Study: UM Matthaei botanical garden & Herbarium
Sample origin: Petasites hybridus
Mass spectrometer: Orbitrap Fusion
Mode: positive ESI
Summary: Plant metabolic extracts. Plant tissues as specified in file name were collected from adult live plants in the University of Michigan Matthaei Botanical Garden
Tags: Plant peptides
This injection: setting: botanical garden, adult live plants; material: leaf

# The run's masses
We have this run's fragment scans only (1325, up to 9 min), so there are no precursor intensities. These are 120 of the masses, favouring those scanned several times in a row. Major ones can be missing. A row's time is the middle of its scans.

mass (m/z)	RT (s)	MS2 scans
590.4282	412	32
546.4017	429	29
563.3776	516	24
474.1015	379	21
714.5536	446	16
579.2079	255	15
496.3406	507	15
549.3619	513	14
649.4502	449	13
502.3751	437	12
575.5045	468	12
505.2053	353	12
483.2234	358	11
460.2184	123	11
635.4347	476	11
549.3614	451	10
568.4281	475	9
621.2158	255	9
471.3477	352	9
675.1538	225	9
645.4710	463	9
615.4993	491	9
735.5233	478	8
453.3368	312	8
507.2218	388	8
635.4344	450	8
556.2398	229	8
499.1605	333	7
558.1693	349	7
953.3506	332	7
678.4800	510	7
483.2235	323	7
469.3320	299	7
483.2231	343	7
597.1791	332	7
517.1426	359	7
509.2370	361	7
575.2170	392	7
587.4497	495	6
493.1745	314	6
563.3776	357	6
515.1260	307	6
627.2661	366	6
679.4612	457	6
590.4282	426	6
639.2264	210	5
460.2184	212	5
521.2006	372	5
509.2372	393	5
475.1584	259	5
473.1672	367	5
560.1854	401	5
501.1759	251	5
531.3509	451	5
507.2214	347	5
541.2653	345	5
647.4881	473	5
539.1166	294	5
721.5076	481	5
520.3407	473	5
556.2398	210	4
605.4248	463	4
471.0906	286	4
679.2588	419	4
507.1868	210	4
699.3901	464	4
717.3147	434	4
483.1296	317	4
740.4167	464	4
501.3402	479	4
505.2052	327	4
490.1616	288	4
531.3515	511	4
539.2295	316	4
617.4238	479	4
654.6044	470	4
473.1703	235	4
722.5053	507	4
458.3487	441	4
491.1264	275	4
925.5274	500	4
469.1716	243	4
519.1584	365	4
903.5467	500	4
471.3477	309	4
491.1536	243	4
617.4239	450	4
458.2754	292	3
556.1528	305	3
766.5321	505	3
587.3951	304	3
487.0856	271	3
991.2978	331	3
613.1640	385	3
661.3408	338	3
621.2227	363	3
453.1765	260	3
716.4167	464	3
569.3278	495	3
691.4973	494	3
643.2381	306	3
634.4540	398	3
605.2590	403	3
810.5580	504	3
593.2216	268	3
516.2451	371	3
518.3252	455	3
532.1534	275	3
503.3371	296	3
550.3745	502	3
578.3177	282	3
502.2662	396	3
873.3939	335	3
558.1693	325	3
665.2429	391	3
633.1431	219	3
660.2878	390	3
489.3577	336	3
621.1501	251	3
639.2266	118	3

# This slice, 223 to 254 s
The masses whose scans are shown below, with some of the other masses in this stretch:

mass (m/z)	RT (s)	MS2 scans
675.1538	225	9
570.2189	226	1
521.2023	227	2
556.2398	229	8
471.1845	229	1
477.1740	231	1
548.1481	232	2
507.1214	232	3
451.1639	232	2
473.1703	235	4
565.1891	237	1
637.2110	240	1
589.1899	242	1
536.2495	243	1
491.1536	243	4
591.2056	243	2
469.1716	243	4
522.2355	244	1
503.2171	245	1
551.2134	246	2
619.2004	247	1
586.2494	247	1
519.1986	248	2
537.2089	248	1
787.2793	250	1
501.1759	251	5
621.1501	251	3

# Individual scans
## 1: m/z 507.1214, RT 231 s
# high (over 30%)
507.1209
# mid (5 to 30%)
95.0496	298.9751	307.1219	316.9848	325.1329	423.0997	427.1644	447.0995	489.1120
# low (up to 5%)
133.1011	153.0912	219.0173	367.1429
Precursor loses H2O to 489.1120, C2H4O2 to 447.0995, SO3 to 427.1644. Small ions: 133.1011 C10H13+, 95.0496 C6H7O+. Candidate ion formulas, none certain: C18H27N4O9S2+, score 0.11.

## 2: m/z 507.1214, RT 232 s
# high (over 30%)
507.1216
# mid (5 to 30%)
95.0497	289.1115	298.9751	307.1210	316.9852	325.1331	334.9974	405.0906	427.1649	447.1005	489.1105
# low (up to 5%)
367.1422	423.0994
Precursor loses H2O to 489.1105, C2H4O2 to 447.1005, SO3 to 427.1649. Small ions: 95.0497 C6H7O+. Candidate ion formulas, none certain: C24H24N2NaO7S+, score 0.17.

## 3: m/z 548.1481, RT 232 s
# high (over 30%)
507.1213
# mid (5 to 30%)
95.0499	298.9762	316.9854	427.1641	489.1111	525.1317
Ion formula probably C26H27O13+. The selected precursor is its M+1 isotope peak.

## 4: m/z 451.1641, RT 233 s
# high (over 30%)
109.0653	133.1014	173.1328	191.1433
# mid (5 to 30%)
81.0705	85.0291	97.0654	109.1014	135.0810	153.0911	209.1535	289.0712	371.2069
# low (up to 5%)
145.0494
Ion C19H31O10S+, likely [M+H]+ of C19H30O10S; structure open.

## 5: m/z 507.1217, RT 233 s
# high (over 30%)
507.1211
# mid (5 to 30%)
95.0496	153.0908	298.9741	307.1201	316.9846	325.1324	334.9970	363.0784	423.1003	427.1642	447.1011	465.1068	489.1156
Precursor loses C2H4O2 to 447.1011, SO3 to 427.1642. Small ions: 95.0496 C6H7O+.

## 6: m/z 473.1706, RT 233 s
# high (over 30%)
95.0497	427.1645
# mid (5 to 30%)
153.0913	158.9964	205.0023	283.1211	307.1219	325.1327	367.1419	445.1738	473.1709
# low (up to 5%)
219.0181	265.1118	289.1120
Precursor loses CH2O2 to 427.1645. Small ions: 95.0497 C6H7O+.

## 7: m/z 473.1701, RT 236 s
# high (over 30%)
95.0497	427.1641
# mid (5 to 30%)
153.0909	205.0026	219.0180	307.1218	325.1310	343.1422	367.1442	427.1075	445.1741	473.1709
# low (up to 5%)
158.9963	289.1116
Precursor loses CH2O2 to 427.1641. Small ions: 95.0497 C6H7O+.

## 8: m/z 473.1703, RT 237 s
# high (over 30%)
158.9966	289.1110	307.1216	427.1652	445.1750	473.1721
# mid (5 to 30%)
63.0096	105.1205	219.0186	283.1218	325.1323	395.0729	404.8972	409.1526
Reads as metal adduct ion.

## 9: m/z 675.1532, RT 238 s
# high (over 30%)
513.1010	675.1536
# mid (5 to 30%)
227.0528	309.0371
Ion C29H32NaO17+, likely [M+Na]+ of C29H32O17; structure open. Class: Flavonoids.
Structure candidates for C29H32O17 [M+Na]+, most likely first:
  CC(=O)OCC1OC(Oc2c(-c3ccc(O)cc3)oc3cc(OC4OC(CO)C(O)C(O)C4O)cc(O)c3c2=O)C(O)C(O)C1O 46%
  none of these 54%

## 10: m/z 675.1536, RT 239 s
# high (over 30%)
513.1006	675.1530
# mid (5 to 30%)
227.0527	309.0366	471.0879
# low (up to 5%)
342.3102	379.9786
Ion C29H32NaO17+, likely [M+Na]+ of C29H32O17; structure open. Class: Flavonoids.
Structure candidates for C29H32O17 [M+Na]+, most likely first:
  CC(=O)OCC1OC(Oc2c(-c3ccc(O)cc3)oc3cc(OC4OC(CO)C(O)C(O)C4O)cc(O)c3c2=O)C(O)C(O)C1O 46%
  none of these 54%

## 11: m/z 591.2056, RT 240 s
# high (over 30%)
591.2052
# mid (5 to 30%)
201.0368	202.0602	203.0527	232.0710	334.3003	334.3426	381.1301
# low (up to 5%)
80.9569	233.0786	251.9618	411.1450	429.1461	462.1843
The ion is C27H36NaO13+.

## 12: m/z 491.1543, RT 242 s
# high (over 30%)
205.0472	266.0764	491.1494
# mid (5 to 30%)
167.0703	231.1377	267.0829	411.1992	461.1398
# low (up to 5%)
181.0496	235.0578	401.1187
Candidate ion formulas, none certain: C23H24N4NaO7+, score 0.12.

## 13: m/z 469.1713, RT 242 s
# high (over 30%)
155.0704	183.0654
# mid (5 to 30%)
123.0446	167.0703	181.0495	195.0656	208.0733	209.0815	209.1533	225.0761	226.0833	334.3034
Ion C22H29O11+, likely [M+H]+ of C22H28O11; structure open.
Structure candidates for C22H28O11 [M+H]+, most likely first:
  COc1cc(C(=O)C(CO)Oc2c(OC)cc(C(O)C(O)CO)cc2OC)cc(OC)c1O (in silico) 13%
  none of these 87%

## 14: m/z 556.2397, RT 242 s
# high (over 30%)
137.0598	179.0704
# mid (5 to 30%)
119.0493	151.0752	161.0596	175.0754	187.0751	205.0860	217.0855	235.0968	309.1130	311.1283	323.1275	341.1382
Tentatively COc1cc(C(OC2OC(CO)C(O)C(O)C2O)C(CO)Oc2ccc(C=CCO)cc2OC)ccc1O or a related isomer (C26H34O12, [M+NH4]+).

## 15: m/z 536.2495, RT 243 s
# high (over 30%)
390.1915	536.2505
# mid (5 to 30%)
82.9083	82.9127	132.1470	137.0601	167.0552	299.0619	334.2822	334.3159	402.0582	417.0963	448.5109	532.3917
Precursor loses C6H10O4 to 390.1915. Small ions: 137.0601 C8H9O2+.

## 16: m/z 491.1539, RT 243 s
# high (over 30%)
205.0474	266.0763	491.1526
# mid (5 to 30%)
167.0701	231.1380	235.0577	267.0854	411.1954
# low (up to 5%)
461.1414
Comes out with scan 13, and the two masses fit one molecule, C22H28O11, as [M+H]+ there and [M+Na]+ here. So this ion is probably C22H28NaO11+.
Structure candidates for C22H28O11 [M+Na]+, most likely first:
  COc1cc(C(=O)C(CO)Oc2c(OC)cc(C(O)C(O)CO)cc2OC)cc(OC)c1O (in silico) 19%
  none of these 81%

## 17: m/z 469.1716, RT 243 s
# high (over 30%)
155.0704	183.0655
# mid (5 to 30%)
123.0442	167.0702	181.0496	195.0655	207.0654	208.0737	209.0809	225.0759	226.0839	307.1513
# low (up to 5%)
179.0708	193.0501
Ion C22H29O11+, likely [M+H]+ of C22H28O11; structure open.
Structure candidates for C22H28O11 [M+H]+, most likely first:
  COc1cc(C(=O)C(CO)Oc2c(OC)cc(C(O)C(O)CO)cc2OC)cc(OC)c1O (in silico) 13%
  none of these 87%

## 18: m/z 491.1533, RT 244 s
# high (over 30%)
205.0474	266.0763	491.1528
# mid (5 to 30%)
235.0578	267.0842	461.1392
Elutes with scan 13, and together they fit one molecule, C22H28O11, as [M+H]+ there and [M+Na]+ here. The ion is then C22H28NaO11+.
Structure candidates for C22H28O11 [M+Na]+, most likely first:
  COc1cc(C(=O)C(CO)Oc2c(OC)cc(C(O)C(O)CO)cc2OC)cc(OC)c1O (in silico) 19%
  none of these 81%

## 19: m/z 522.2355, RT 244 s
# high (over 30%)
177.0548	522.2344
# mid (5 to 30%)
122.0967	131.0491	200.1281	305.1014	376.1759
Ion formula probably C26H36NO10+. This scan alone may not settle the call.

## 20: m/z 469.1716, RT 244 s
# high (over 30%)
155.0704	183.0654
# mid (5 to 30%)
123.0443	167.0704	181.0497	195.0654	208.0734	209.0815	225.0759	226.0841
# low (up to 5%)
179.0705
The ion is C22H29O11+.

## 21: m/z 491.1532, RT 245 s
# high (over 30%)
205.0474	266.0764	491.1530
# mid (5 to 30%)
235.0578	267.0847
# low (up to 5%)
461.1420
Appears at about the same time as scan 13, and the two masses fit one molecule, C22H28O11, as [M+H]+ there and [M+Na]+ here. The ion is then C22H28NaO11+.
Structure candidates for C22H28O11 [M+Na]+, most likely first:
  COc1cc(C(=O)C(CO)Oc2c(OC)cc(C(O)C(O)CO)cc2OC)cc(OC)c1O (in silico) 19%
  none of these 81%

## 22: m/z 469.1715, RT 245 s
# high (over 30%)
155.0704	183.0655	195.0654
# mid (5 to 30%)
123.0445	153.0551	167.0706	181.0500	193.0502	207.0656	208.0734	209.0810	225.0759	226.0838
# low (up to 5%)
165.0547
Ion C22H29O11+, likely [M+H]+ of C22H28O11; structure open.
Structure candidates for C22H28O11 [M+H]+, most likely first:
  COc1cc(C(=O)C(CO)Oc2c(OC)cc(C(O)C(O)CO)cc2OC)cc(OC)c1O (in silico) 13%
  none of these 87%

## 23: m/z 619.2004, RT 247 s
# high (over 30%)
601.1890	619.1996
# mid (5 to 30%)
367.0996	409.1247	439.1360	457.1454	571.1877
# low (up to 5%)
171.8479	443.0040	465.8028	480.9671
Ion C28H36NaO14+, likely [M+Na]+ of C28H36O14; structure open.
Structure candidates for C28H36O14 [M+Na]+, most likely first:
  COc1cc(C(=O)C2COC(c3cc(OC)c(OC4OC(CO)C(O)C(O)C4O)c(OC)c3)C2CO)cc(OC)c1O 16%
  COc1cc(C2OCC(C(=O)c3c(OC)cc(OC4OC(CO)C(O)C(O)C4O)cc3OC)C2CO)cc(OC)c1O 3%
  none of these 81%

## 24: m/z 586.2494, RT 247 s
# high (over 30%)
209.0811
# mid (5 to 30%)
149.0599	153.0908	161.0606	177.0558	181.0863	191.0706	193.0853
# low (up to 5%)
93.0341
Tentatively Citrusin B, COc1cc(C(O)C(CO)Oc2c(OC)cc(C=CCO)cc2OC)ccc1OC1OC(CO)C(O)C(O)C1O or a related isomer (C27H36O13, [M+NH4]+).
Structure candidates for C27H36O13 [M+NH4]+, most likely first:
  Citrusin B, COc1cc(C(O)C(CO)Oc2c(OC)cc(C=CCO)cc2OC)ccc1OC1OC(CO)C(O)C(O)C1O 30%
  Guaiacylglycerol beta-sinapyl ether 7-O-glucoside, COc1cc(C(OC2OC(CO)C(O)C(O)C2O)C(CO)Oc2c(OC)cc(C=CCO)cc2OC)ccc1O 11%
  COc1cc(C(O)C(CO)Oc2c(OC)cc(C=CCOC3OC(CO)C(O)C(O)C3O)cc2OC)ccc1O 3%
  none of these 56%

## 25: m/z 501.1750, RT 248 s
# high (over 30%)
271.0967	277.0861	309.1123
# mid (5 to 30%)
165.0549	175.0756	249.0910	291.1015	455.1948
Ion formula probably C26H29O10+.

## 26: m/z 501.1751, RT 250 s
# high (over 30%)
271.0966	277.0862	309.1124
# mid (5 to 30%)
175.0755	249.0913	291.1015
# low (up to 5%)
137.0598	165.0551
Ion formula probably C26H29O10+.

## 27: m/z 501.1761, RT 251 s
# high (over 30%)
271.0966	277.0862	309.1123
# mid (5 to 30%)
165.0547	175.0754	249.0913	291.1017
Ion formula probably C26H29O10+.

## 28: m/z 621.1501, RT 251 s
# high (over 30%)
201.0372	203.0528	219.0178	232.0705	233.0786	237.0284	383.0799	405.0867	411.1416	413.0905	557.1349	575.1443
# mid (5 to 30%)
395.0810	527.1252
Precursor loses CH2O2 to 575.1443, CH2O2 + H2O to 557.1349.

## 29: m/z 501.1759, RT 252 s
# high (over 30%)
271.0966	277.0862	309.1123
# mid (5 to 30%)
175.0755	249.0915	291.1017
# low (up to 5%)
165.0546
Ion formula probably C26H29O10+.

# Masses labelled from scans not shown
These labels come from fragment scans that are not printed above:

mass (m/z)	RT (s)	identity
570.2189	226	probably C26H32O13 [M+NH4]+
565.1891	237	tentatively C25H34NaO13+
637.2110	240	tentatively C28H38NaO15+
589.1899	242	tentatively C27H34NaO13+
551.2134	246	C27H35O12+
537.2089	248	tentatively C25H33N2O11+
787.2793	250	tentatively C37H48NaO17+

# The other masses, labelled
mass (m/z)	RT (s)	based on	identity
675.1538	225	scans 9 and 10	probably C29H32O17 [M+Na]+
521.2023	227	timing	probably [M+H-H2O]+ of the molecule that gives 556.2398 (C26H34O12)
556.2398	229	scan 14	tentatively COc1cc(C(OC2OC(CO)C(O)C(O)C2O)C(CO)Oc2ccc(C=CCO)cc2OC)ccc1O or an isomer, C26H34O12 [M+NH4]+
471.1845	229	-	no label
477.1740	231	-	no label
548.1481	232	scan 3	perhaps an isotope peak of C26H27O13+
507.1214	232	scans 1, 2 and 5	no label
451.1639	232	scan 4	probably C19H30O10S [M+H]+
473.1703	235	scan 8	probably a metal adduct ion
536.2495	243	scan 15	no label
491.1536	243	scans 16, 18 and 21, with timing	probably [M+Na]+ of the molecule that gives 469.1716 (C22H28O11)
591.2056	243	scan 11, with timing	probably [M+Na]+ of the molecule that gives 586.2494 (tentatively Citrusin B or an isomer)
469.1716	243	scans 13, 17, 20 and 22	probably C22H28O11 [M+H]+
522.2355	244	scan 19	tentatively C26H36NO10+
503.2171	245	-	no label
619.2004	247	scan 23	probably C28H36O14 [M+Na]+
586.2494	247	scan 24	tentatively Citrusin B or an isomer, C27H36O13 [M+NH4]+
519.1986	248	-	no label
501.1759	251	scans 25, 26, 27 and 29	tentatively C26H29O10+
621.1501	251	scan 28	no label

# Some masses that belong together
- At 229 s, 2 masses probably come from one molecule, tentatively COc1cc(C(OC2OC(CO)C(O)C(O)C2O)C(CO)Oc2ccc(C=CCO)cc2OC)ccc1O or an isomer (C26H34O12): 556.2398 [M+NH4]+ and 521.2023 [M+H-H2O]+.
- At 243 s, 2 masses probably come from one molecule, C22H28O11: 469.1716 [M+H]+ and 491.1536 [M+Na]+.
- At 247 s, 2 masses probably come from one molecule, tentatively Citrusin B or an isomer (C27H36O13): 586.2494 [M+NH4]+ and 591.2056 [M+Na]+.